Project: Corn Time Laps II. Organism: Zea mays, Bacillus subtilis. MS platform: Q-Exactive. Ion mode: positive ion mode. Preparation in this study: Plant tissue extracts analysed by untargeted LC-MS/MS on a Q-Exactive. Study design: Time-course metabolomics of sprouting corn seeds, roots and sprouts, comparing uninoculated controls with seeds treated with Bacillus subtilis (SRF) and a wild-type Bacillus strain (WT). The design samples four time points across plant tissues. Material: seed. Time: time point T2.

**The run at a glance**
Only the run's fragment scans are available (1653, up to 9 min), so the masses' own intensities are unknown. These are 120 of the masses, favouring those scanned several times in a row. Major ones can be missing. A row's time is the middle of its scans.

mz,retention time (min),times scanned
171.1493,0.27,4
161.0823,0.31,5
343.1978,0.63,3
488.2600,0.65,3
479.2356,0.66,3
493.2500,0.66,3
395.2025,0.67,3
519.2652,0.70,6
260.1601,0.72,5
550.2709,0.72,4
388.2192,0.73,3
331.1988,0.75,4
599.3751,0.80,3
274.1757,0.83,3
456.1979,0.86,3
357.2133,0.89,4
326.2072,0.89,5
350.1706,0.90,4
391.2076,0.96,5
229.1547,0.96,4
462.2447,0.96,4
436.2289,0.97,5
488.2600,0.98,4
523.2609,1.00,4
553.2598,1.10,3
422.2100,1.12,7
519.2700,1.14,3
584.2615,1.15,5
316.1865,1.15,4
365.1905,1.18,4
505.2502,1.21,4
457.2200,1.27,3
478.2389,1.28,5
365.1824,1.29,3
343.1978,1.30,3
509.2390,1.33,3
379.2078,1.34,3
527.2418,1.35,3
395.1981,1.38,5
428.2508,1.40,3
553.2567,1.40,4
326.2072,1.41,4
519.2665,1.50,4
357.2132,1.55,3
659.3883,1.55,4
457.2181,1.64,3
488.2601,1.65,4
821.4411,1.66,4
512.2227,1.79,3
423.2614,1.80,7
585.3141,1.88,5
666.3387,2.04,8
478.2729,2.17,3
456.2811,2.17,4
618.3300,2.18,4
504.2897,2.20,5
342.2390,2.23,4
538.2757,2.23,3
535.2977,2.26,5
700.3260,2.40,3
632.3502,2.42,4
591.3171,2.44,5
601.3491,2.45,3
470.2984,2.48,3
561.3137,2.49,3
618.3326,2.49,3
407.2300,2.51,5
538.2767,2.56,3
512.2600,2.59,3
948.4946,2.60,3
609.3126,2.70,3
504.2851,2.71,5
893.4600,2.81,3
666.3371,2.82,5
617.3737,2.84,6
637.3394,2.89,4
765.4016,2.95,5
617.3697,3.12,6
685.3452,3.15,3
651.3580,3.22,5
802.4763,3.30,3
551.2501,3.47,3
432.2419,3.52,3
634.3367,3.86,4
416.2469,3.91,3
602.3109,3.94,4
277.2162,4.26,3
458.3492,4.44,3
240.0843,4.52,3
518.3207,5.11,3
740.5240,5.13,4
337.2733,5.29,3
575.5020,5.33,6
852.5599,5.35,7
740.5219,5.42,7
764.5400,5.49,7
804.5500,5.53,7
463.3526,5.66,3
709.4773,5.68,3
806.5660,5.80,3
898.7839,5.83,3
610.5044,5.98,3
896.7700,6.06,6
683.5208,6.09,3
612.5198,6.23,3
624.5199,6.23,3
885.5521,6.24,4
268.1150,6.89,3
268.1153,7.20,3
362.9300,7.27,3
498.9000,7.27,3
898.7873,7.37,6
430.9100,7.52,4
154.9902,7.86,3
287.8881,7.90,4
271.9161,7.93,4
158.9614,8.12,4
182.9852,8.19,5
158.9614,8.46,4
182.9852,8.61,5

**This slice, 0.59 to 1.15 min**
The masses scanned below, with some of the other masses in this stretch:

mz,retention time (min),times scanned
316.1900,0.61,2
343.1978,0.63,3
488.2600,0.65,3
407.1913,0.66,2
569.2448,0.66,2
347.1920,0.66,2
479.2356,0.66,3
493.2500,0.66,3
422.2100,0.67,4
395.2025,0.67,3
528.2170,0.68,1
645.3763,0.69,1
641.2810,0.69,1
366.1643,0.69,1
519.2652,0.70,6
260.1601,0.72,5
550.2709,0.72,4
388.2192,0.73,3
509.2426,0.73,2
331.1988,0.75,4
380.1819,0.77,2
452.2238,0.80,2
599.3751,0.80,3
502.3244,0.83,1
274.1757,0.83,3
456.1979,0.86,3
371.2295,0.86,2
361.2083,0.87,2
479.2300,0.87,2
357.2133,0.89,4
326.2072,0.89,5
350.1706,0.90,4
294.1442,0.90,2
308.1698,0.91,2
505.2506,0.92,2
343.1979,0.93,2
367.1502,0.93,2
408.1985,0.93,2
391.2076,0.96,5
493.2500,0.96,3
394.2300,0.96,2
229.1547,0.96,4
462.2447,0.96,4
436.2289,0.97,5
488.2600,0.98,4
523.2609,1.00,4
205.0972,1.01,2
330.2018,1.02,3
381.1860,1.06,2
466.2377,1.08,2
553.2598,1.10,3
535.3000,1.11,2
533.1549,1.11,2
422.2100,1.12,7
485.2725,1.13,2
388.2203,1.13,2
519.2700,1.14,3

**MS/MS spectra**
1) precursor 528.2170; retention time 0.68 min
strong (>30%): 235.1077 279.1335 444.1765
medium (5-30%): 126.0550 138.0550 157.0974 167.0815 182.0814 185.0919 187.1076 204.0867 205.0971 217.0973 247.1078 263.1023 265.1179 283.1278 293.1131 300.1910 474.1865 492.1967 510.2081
Losses from the precursor: H2O to 510.2081, 2 H2O to 492.1967, 3 H2O to 474.1865. Formula candidates: C23H34N3O11+, score 0.31. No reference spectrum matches.

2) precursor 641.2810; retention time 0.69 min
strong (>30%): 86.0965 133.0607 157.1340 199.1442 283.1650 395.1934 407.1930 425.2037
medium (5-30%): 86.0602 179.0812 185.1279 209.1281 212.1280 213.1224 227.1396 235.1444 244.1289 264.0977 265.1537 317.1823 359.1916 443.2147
Small ions: 157.1340 C8H17N2O+, 86.0965 C5H12N+, 86.0602 C4H8NO+. Possible markers: 86.0965 (leucine or isoleucine immonium). No formula scored well. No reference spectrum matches.

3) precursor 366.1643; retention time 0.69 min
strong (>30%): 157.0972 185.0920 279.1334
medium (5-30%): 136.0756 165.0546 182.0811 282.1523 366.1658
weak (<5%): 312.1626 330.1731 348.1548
[M+H]+ of C17H23N3O6; a weak lead is Ser-Pro-Tyr, NC(CO)C(=O)N1CCCC1C(=O)NC(Cc1ccc(O)cc1)C(=O)O or something close to it. Estimated probability 0.67. Class: Polypeptides.
Fragment ions: 136.0756 C8H10NO+ | 157.0972 C7H13N2O2+ | 165.0546 C9H9O3+ | 182.0811 C9H12NO3+ | 185.0920 C8H13N2O3+ | 279.1334 C14H19N2O4+ | 366.1658 C17H24N3O6+ precursor

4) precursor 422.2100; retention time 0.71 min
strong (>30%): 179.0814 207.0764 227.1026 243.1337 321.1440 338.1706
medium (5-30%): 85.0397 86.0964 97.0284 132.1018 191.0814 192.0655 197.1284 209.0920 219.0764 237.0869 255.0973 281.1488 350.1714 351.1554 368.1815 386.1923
Small ions: 86.0964 C5H12N+, 85.0397 C3H5N2O+. Possible markers: 86.0964 (leucine or isoleucine immonium). No formula scored well. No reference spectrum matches.

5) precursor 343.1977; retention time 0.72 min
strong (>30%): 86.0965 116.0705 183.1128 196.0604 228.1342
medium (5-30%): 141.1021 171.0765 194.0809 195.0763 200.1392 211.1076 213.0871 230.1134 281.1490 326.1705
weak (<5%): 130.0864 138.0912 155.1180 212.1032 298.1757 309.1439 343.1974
[M+H]+ of C15H26N4O5; a weak lead is Leu-Asn-Pro, CC(C)CC(N)C(=O)NC(CC(N)=O)C(=O)N1CCCC1C(=O)O or something close to it. Estimated probability 0.54. Class: Polypeptides.
Fragment ions: 86.0965 C5H12N+ | 116.0705 C5H10NO2+ | 141.1021 C7H13N2O+ | 171.0765 C7H11N2O3+ | 183.1128 C9H15N2O2+ | 194.0809 C10H12NO3+ | 195.0763 C9H11N2O3+ | 196.0604 C9H10NO4+ | 200.1392 C9H18N3O2+ | 211.1076 C10H15N2O3+ | 213.0871 C9H13N2O4+ | 228.1342 C10H18N3O3+ | 230.1134 C9H16N3O4+ | 281.1490 C14H21N2O4+ | 326.1705 C15H24N3O5+ | 343.1974 C15H27N4O5+ precursor

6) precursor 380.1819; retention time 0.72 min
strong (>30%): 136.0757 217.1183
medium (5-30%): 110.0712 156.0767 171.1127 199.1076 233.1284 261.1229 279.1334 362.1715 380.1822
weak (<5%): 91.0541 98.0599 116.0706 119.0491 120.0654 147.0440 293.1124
[M+H]+ of C18H25N3O6; probably Tyr-Pro-Thr, CC(O)C(NC(=O)C1CCCN1C(=O)C(N)Cc1ccc(O)cc1)C(=O)O or a near isomer. Estimated probability 0.73.
Fragment ions: 110.0712 C5H8N3+ | 136.0757 C8H10NO+ | 156.0767 C6H10N3O2+ | 171.1127 C8H15N2O2+ | 199.1076 C9H15N2O3+ | 217.1183 C9H17N2O4+ | 233.1284 C13H17N2O2+ | 261.1229 C14H17N2O3+ | 279.1334 C14H19N2O4+ | 293.1124 C14H17N2O5+ | 362.1715 C18H24N3O5+ | 380.1822 C18H26N3O6+ precursor

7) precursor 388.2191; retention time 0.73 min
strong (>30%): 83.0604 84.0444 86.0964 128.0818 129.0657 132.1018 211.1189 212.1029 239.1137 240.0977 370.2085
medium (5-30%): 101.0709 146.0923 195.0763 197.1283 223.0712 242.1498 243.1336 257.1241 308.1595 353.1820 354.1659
C16H30N5O6+; most likely C16H29N5O6 as [M+H]+. No structure assigned. Estimated probability 1.00.
Fragment ions: 83.0604 C4H7N2+ | 84.0444 C4H6NO+ | 86.0964 C5H12N+ | 101.0709 C4H9N2O+ | 128.0818 C5H10N3O+ | 129.0657 C5H9N2O2+ | 132.1018 C6H14NO2+ | 146.0923 C5H12N3O2+ | 195.0763 C9H11N2O3+ | 197.1283 C10H17N2O2+ | 211.1189 C9H15N4O2+ | 212.1029 C9H14N3O3+ | 239.1137 C10H15N4O3+ | 240.0977 C10H14N3O4+ | 242.1498 C11H20N3O3+ | 243.1336 C11H19N2O4+ | 257.1241 C10H17N4O4+ | 308.1595 C15H22N3O4+ | 353.1820 C16H25N4O5+ | 370.2085 C16H28N5O5+
Chance of each structure for C16H29N5O6 [M+H]+: Gln-Gln-Leu, CC(C)CC(NC(=O)C(CCC(N)=O)NC(=O)C(N)CCC(N)=O)C(=O)O, p=28% | Gln-Gln-Ile, CCC(C)C(NC(=O)C(CCC(N)=O)NC(=O)C(N)CCC(N)=O)C(=O)O, p=15% | not listed, p=57%

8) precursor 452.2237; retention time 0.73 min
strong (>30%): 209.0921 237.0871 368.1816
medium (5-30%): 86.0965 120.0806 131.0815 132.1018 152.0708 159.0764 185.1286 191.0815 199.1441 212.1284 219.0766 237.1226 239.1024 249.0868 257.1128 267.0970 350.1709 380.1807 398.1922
Losses from the precursor: 3 H2O to 398.1922. Small ions: 159.0764 C6H11N2O3+, 152.0708 C8H10NO2+, 131.0815 C5H11N2O2+, 120.0806 C8H10N+, 86.0965 C5H12N+. Possible markers: 86.0965 (leucine or isoleucine immonium). No formula scored well. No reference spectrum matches.

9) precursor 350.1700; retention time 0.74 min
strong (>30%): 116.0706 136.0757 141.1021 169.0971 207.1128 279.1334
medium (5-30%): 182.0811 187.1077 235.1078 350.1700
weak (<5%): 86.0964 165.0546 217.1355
[M+H]+ of C17H23N3O5; probably Ala-Tyr-Pro, CC(N)C(=O)NC(Cc1ccc(O)cc1)C(=O)N1CCCC1C(=O)O or a near isomer. Estimated probability 0.71. Class: Carboxylic acids and derivatives.
Fragment ions: 116.0706 C5H10NO2+ | 136.0757 C8H10NO+ | 141.1021 C7H13N2O+ | 169.0971 C8H13N2O2+ | 182.0811 C9H12NO3+ | 187.1077 C8H15N2O3+ | 207.1128 C11H15N2O2+ | 235.1078 C12H15N2O3+ | 279.1334 C14H19N2O4+ | 350.1700 C17H24N3O5+ precursor

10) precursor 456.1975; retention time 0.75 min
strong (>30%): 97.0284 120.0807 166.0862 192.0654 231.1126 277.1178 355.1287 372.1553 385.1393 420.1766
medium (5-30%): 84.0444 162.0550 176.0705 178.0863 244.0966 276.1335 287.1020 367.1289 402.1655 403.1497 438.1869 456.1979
Likely metal adduct ion. Estimated probability 0.50.

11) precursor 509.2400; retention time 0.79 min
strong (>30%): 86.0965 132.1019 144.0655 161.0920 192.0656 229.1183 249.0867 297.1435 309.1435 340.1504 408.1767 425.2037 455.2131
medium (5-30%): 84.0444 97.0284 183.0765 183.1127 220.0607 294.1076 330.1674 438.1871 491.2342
Small ions: 161.0920 C6H13N2O3+, 144.0655 C6H10NO3+, 86.0965 C5H12N+, 84.0444 C4H6NO+. Possible markers: 86.0965 (leucine or isoleucine immonium), 84.0444 (glutamate or glutamine fragment). No formula scored well. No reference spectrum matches.

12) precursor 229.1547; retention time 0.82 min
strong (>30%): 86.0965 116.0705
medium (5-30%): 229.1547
C11H21N2O3+; most likely C11H20N2O3 as [M+H]+. No structure assigned. Estimated probability 0.99. Class: Carboxylic acids and derivatives.
Fragment ions: 86.0965 C5H12N+ | 116.0705 C5H10NO2+ | 229.1547 C11H21N2O3+ precursor
Chance of each structure for C11H20N2O3 [M+H]+: H-Ile-Pro-OH, CCC(C)C(N)C(=O)N1CCCC1C(=O)O, p=29% | Leucylproline, CC(C)CC(N)C(=O)N1CCCC1C(=O)O, p=17% | not listed, p=54%

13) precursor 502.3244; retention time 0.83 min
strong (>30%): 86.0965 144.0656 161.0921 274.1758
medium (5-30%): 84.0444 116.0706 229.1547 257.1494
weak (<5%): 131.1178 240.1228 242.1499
Tentative composition C23H44N5O7+. Estimated probability 0.70.
Fragment ions: 84.0444 C4H6NO+ | 86.0965 C5H12N+ | 116.0706 C5H10NO2+ | 131.1178 C6H15N2O+ | 144.0656 C6H10NO3+ | 161.0921 C6H13N2O3+ | 229.1547 C11H21N2O3+ | 242.1499 C11H20N3O3+ | 257.1494 C12H21N2O4+ | 274.1758 C12H24N3O4+

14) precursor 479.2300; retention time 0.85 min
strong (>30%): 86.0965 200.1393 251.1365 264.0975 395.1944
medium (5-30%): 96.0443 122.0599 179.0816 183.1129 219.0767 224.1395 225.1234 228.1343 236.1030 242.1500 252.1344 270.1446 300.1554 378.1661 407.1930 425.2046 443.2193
Small ions: 86.0965 C5H12N+. Possible markers: 86.0965 (leucine or isoleucine immonium). No formula scored well. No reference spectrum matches.

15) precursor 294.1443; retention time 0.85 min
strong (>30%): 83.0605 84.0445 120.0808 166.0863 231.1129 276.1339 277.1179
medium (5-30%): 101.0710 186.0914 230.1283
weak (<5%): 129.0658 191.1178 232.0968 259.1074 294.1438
[M+H]+ of C14H19N3O4; a weak lead is Gln-Phe, NC(=O)CCC(N)C(=O)NC(Cc1ccccc1)C(=O)O or something close to it. Estimated probability 0.69. Class: Carboxylic acids and derivatives.
Fragment ions: 83.0605 C4H7N2+ | 84.0445 C4H6NO+ | 101.0710 C4H9N2O+ | 120.0808 C8H10N+ | 166.0863 C9H12NO2+ | 186.0914 C12H12NO+ | 230.1283 C13H16N3O+ | 231.1129 C13H15N2O2+ | 259.1074 C14H15N2O3+ | 276.1339 C14H18N3O3+ | 277.1179 C14H17N2O4+ | 294.1438 C14H20N3O4+ precursor

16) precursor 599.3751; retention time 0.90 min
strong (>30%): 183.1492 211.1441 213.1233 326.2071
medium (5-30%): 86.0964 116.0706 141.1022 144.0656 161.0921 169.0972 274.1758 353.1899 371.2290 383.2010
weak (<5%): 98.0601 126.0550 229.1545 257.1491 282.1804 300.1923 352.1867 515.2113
Tentative composition C28H51N6O8+. Another ion of the same compound would help confirm this. Estimated probability 0.74.
Fragment ions: 86.0964 C5H12N+ | 98.0601 C5H8NO+ | 116.0706 C5H10NO2+ | 126.0550 C6H8NO2+ | 141.1022 C7H13N2O+ | 144.0656 C6H10NO3+ | 161.0921 C6H13N2O3+ | 169.0972 C8H13N2O2+ | 183.1492 C10H19N2O+ | 211.1441 C11H19N2O2+ | 213.1233 C10H17N2O3+ | 274.1758 C12H24N3O4+ | 282.1804 C14H24N3O3+ | 300.1923 C14H26N3O4+ | 326.2071 C16H28N3O4+ | 371.2290 C17H31N4O5+

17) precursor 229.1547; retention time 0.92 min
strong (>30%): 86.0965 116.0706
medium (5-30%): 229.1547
C11H21N2O3+; most likely C11H20N2O3 as [M+H]+. No structure assigned. Estimated probability 0.99. Class: Carboxylic acids and derivatives.
Fragment ions: 86.0965 C5H12N+ | 116.0706 C5H10NO2+ | 229.1547 C11H21N2O3+ precursor
Chance of each structure for C11H20N2O3 [M+H]+: H-Ile-Pro-OH, CCC(C)C(N)C(=O)N1CCCC1C(=O)O, p=29% | Leucylproline, CC(C)CC(N)C(=O)N1CCCC1C(=O)O, p=17% | not listed, p=54%

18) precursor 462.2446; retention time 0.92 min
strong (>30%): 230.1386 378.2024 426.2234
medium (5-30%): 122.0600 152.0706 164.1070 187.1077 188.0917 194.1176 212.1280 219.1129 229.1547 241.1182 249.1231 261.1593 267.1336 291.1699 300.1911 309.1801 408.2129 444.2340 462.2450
C20H36N3O9+; most likely C20H35N3O9 as [M+H]+. No structure assigned. This scan alone may not settle the call. Estimated probability 0.77.
Fragment ions: 122.0600 C7H8NO+ | 152.0706 C8H10NO2+ | 164.1070 C10H14NO+ | 187.1077 C8H15N2O3+ | 188.0917 C8H14NO4+ | 194.1176 C11H16NO2+ | 212.1280 C11H18NO3+ | 219.1129 C12H15N2O2+ | 229.1547 C11H21N2O3+ | 230.1386 C11H20NO4+ | 241.1182 C11H17N2O4+ | 249.1231 C13H17N2O3+ | 267.1336 C13H19N2O4+ | 300.1911 C14H26N3O4+ | 309.1801 C16H25N2O4+ | 378.2024 C19H28N3O5+ | 408.2129 C20H30N3O6+ | 426.2234 C20H32N3O7+ | 444.2340 C20H34N3O8+ | 462.2450 C20H36N3O9+ precursor
Chance of each structure for C20H35N3O9 [M+H]+: CCC(C)C(NCC(=O)C(O)C(O)C(O)CO)C(=O)N1CCCC1C(=O)NC(C)C(=O)O (in silico), p=7% | CC(C)CC(NCC(=O)C(O)C(O)C(O)CO)C(=O)N1CCCC1C(=O)NC(C)C(=O)O (in silico), p=6% | not listed, p=87%

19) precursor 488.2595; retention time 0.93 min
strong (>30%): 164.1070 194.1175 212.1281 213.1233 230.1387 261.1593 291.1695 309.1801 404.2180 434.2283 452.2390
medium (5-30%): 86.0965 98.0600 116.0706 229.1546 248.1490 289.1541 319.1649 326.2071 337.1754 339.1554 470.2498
C22H38N3O9+; most likely C22H37N3O9 as [M+H]+. No structure assigned. Estimated probability 0.85.
Fragment ions: 86.0965 C5H12N+ | 98.0600 C5H8NO+ | 116.0706 C5H10NO2+ | 164.1070 C10H14NO+ | 194.1175 C11H16NO2+ | 212.1281 C11H18NO3+ | 213.1233 C10H17N2O3+ | 229.1546 C11H21N2O3+ | 230.1387 C11H20NO4+ | 248.1490 C11H22NO5+ | 261.1593 C15H21N2O2+ | 291.1695 C16H23N2O3+ | 309.1801 C16H25N2O4+ | 326.2071 C16H28N3O4+ | 337.1754 C17H25N2O5+ | 339.1554 C16H23N2O6+ | 404.2180 C21H30N3O5+ | 434.2283 C22H32N3O6+ | 452.2390 C22H34N3O7+ | 470.2498 C22H36N3O8+
Chance of each structure for C22H37N3O9 [M+H]+: CC(C)CC(NCC(=O)C(O)C(O)C(O)CO)C(=O)N1CCCC1C(=O)N1CCCC1C(=O)O (in silico), p=9% | CCC(C)C(NCC(=O)C(O)C(O)C(O)CO)C(=O)N1CCCC1C(=O)N1CCCC1C(=O)O (in silico), p=5% | not listed, p=86%

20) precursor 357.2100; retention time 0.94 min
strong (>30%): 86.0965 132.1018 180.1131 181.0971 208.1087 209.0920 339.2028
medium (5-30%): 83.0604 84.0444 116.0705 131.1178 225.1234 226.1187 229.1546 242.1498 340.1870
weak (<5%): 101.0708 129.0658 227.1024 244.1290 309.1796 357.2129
Tentative composition C16H29N4O5+. Estimated probability 0.79.
Fragment ions: 83.0604 C4H7N2+ | 84.0444 C4H6NO+ | 86.0965 C5H12N+ | 116.0705 C5H10NO2+ | 131.1178 C6H15N2O+ | 132.1018 C6H14NO2+ | 180.1131 C9H14N3O+ | 181.0971 C9H13N2O2+ | 208.1087 C10H14N3O2+ | 209.0920 C10H13N2O3+ | 225.1234 C11H17N2O3+ | 226.1187 C10H16N3O3+ | 229.1546 C11H21N2O3+ | 242.1498 C11H20N3O3+ | 339.2028 C16H27N4O4+ | 340.1870 C16H26N3O5+ | 357.2129 C16H29N4O5+ precursor

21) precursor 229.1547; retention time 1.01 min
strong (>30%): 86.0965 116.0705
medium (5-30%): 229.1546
C11H21N2O3+; most likely C11H20N2O3 as [M+H]+. No structure assigned. Estimated probability 0.99. Class: Carboxylic acids and derivatives.
Fragment ions: 86.0965 C5H12N+ | 116.0705 C5H10NO2+ | 229.1546 C11H21N2O3+ precursor
Chance of each structure for C11H20N2O3 [M+H]+: H-Ile-Pro-OH, CCC(C)C(N)C(=O)N1CCCC1C(=O)O, p=29% | Leucylproline, CC(C)CC(N)C(=O)N1CCCC1C(=O)O, p=17% | not listed, p=54%

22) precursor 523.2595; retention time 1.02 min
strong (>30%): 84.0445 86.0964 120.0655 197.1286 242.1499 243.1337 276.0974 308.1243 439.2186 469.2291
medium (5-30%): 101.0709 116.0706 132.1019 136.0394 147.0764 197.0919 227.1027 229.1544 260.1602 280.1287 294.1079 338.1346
C21H39N4O11+; most likely C21H38N4O11 as [M+H]+. No structure assigned. Estimated probability 0.89.
Fragment ions: 84.0445 C4H6NO+ | 86.0964 C5H12N+ | 101.0709 C4H9N2O+ | 116.0706 C5H10NO2+ | 120.0655 C4H10NO3+ | 132.1019 C6H14NO2+ | 136.0394 C7H6NO2+ | 147.0764 C5H11N2O3+ | 197.0919 C9H13N2O3+ | 197.1286 C10H17N2O2+ | 227.1027 C10H15N2O4+ | 229.1544 C11H21N2O3+ | 242.1499 C11H20N3O3+ | 243.1337 C11H19N2O4+ | 260.1602 C11H22N3O4+ | 276.0974 C13H14N3O4+ | 280.1287 C13H18N3O4+ | 469.2291 C21H33N4O8+

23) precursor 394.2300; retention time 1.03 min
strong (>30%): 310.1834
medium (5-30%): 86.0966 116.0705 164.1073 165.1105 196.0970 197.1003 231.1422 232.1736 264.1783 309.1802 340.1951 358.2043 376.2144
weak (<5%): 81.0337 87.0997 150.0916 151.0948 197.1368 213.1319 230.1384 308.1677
Small ions: 164.1073 C10H14NO+, 116.0705 C5H10NO2+, 86.0966 C5H12N+. No formula scored well. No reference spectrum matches.

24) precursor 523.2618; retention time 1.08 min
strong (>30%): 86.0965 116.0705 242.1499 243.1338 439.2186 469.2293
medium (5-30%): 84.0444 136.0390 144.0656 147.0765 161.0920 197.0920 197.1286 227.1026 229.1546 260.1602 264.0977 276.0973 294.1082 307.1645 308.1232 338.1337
Tentative composition C21H39N4O11+. Estimated probability 0.56.
Fragment ions: 84.0444 C4H6NO+ | 86.0965 C5H12N+ | 116.0705 C5H10NO2+ | 136.0390 C7H6NO2+ | 144.0656 C6H10NO3+ | 147.0765 C5H11N2O3+ | 161.0920 C6H13N2O3+ | 197.0920 C9H13N2O3+ | 197.1286 C10H17N2O2+ | 227.1026 C10H15N2O4+ | 229.1546 C11H21N2O3+ | 242.1499 C11H20N3O3+ | 243.1338 C11H19N2O4+ | 260.1602 C11H22N3O4+ | 264.0977 C12H14N3O4+ | 276.0973 C13H14N3O4+ | 469.2293 C21H33N4O8+

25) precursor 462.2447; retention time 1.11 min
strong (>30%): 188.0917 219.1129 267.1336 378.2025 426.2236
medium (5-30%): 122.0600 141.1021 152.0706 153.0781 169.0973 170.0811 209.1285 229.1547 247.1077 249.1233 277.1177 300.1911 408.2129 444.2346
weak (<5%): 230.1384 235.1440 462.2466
C20H36N3O9+; most likely C20H35N3O9 as [M+H]+. No structure assigned. Estimated probability 0.87. Class: Carboxylic acids and derivatives. This scan alone may not settle the call.
Fragment ions: 122.0600 C7H8NO+ | 141.1021 C7H13N2O+ | 152.0706 C8H10NO2+ | 169.0973 C8H13N2O2+ | 170.0811 C8H12NO3+ | 188.0917 C8H14NO4+ | 209.1285 C11H17N2O2+ | 219.1129 C12H15N2O2+ | 229.1547 C11H21N2O3+ | 230.1384 C11H20NO4+ | 247.1077 C13H15N2O3+ | 249.1233 C13H17N2O3+ | 267.1336 C13H19N2O4+ | 300.1911 C14H26N3O4+ | 378.2025 C19H28N3O5+ | 408.2129 C20H30N3O6+ | 426.2236 C20H32N3O7+ | 444.2346 C20H34N3O8+ | 462.2466 C20H36N3O9+ precursor
Chance of each structure for C20H35N3O9 [M+H]+: CCC(C)C(NCC(=O)C(O)C(O)C(O)CO)C(=O)N1CCCC1C(=O)NC(C)C(=O)O (in silico), p=7% | CC(C)CC(NCC(=O)C(O)C(O)C(O)CO)C(=O)N1CCCC1C(=O)NC(C)C(=O)O (in silico), p=7% | not listed, p=86%

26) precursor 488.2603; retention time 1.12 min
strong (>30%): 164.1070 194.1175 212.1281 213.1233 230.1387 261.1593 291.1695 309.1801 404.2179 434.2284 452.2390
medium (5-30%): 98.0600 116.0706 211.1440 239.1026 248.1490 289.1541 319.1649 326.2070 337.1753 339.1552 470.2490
C22H38N3O9+; most likely C22H37N3O9 as [M+H]+. No structure assigned. Estimated probability 0.85.
Fragment ions: 98.0600 C5H8NO+ | 116.0706 C5H10NO2+ | 164.1070 C10H14NO+ | 194.1175 C11H16NO2+ | 211.1440 C11H19N2O2+ | 212.1281 C11H18NO3+ | 213.1233 C10H17N2O3+ | 230.1387 C11H20NO4+ | 239.1026 C11H15N2O4+ | 248.1490 C11H22NO5+ | 261.1593 C15H21N2O2+ | 291.1695 C16H23N2O3+ | 309.1801 C16H25N2O4+ | 326.2070 C16H28N3O4+ | 337.1753 C17H25N2O5+ | 339.1552 C16H23N2O6+ | 404.2179 C21H30N3O5+ | 434.2284 C22H32N3O6+ | 452.2390 C22H34N3O7+ | 470.2490 C22H36N3O8+
Chance of each structure for C22H37N3O9 [M+H]+: CC(C)CC(NCC(=O)C(O)C(O)C(O)CO)C(=O)N1CCCC1C(=O)N1CCCC1C(=O)O (in silico), p=9% | CCC(C)C(NCC(=O)C(O)C(O)C(O)CO)C(=O)N1CCCC1C(=O)N1CCCC1C(=O)O (in silico), p=5% | not listed, p=86%

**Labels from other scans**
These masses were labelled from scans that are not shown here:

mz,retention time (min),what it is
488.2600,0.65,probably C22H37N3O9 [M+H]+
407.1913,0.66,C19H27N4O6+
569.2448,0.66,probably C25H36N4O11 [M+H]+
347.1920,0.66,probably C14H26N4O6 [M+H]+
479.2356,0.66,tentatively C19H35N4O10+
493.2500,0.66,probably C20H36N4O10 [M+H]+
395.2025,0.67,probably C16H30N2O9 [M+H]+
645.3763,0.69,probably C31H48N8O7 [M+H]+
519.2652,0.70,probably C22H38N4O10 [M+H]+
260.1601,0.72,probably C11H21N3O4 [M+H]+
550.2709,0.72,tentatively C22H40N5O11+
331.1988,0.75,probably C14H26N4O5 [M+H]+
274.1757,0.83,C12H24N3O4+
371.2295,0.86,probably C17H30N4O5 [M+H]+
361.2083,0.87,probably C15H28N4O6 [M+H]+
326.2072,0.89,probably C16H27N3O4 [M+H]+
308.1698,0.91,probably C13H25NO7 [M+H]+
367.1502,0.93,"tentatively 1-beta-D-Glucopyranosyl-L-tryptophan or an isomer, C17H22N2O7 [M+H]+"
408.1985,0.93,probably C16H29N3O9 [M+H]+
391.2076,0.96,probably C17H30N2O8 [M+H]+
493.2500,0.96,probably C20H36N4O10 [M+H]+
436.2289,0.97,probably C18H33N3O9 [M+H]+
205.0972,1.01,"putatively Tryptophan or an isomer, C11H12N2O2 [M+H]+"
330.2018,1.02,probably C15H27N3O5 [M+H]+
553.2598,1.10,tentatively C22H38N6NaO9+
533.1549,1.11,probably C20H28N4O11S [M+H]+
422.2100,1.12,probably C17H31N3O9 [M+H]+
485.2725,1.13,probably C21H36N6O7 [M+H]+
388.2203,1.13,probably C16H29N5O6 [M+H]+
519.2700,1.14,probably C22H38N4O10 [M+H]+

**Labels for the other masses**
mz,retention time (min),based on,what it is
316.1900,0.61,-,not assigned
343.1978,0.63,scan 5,"tentatively Leu-Asn-Pro or an isomer, C15H26N4O5 [M+H]+"
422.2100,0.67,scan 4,not assigned
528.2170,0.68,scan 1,not assigned
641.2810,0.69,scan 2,not assigned
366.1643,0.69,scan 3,"tentatively Ser-Pro-Tyr or an isomer, C17H23N3O6 [M+H]+"
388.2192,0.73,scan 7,probably C16H29N5O6 [M+H]+
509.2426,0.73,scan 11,not assigned
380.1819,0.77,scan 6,"likely Tyr-Pro-Thr or an isomer, C18H25N3O6 [M+H]+"
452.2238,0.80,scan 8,not assigned
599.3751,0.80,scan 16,tentatively C28H51N6O8+
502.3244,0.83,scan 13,tentatively C23H44N5O7+
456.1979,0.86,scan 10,probably a metal adduct ion
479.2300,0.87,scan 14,not assigned
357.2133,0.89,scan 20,tentatively C16H29N4O5+
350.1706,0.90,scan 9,"likely Ala-Tyr-Pro or an isomer, C17H23N3O5 [M+H]+"
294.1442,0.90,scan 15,"tentatively Gln-Phe or an isomer, C14H19N3O4 [M+H]+"
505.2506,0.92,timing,probably [M+H-H2O]+ of the molecule that gives 523.2609 (C21H38N4O11)
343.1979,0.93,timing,probably [M+H-H2O]+ of the molecule that gives 361.2083 (C15H28N4O6)
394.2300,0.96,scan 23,not assigned
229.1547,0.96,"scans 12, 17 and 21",probably C11H20N2O3 [M+H]+
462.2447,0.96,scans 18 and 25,probably C20H35N3O9 [M+H]+
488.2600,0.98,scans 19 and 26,probably C22H37N3O9 [M+H]+
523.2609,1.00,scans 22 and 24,probably C21H38N4O11 [M+H]+
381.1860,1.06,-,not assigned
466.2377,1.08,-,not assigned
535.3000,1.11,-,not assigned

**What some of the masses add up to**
- At 0.87 min, 2 masses probably come from one molecule, C15H28N4O6: 361.2083 [M+H]+ and 343.1979 [M+H-H2O]+.
- At 1.00 min, 2 masses probably come from one molecule, C21H38N4O11: 523.2609 [M+H]+ and 505.2506 [M+H-H2O]+.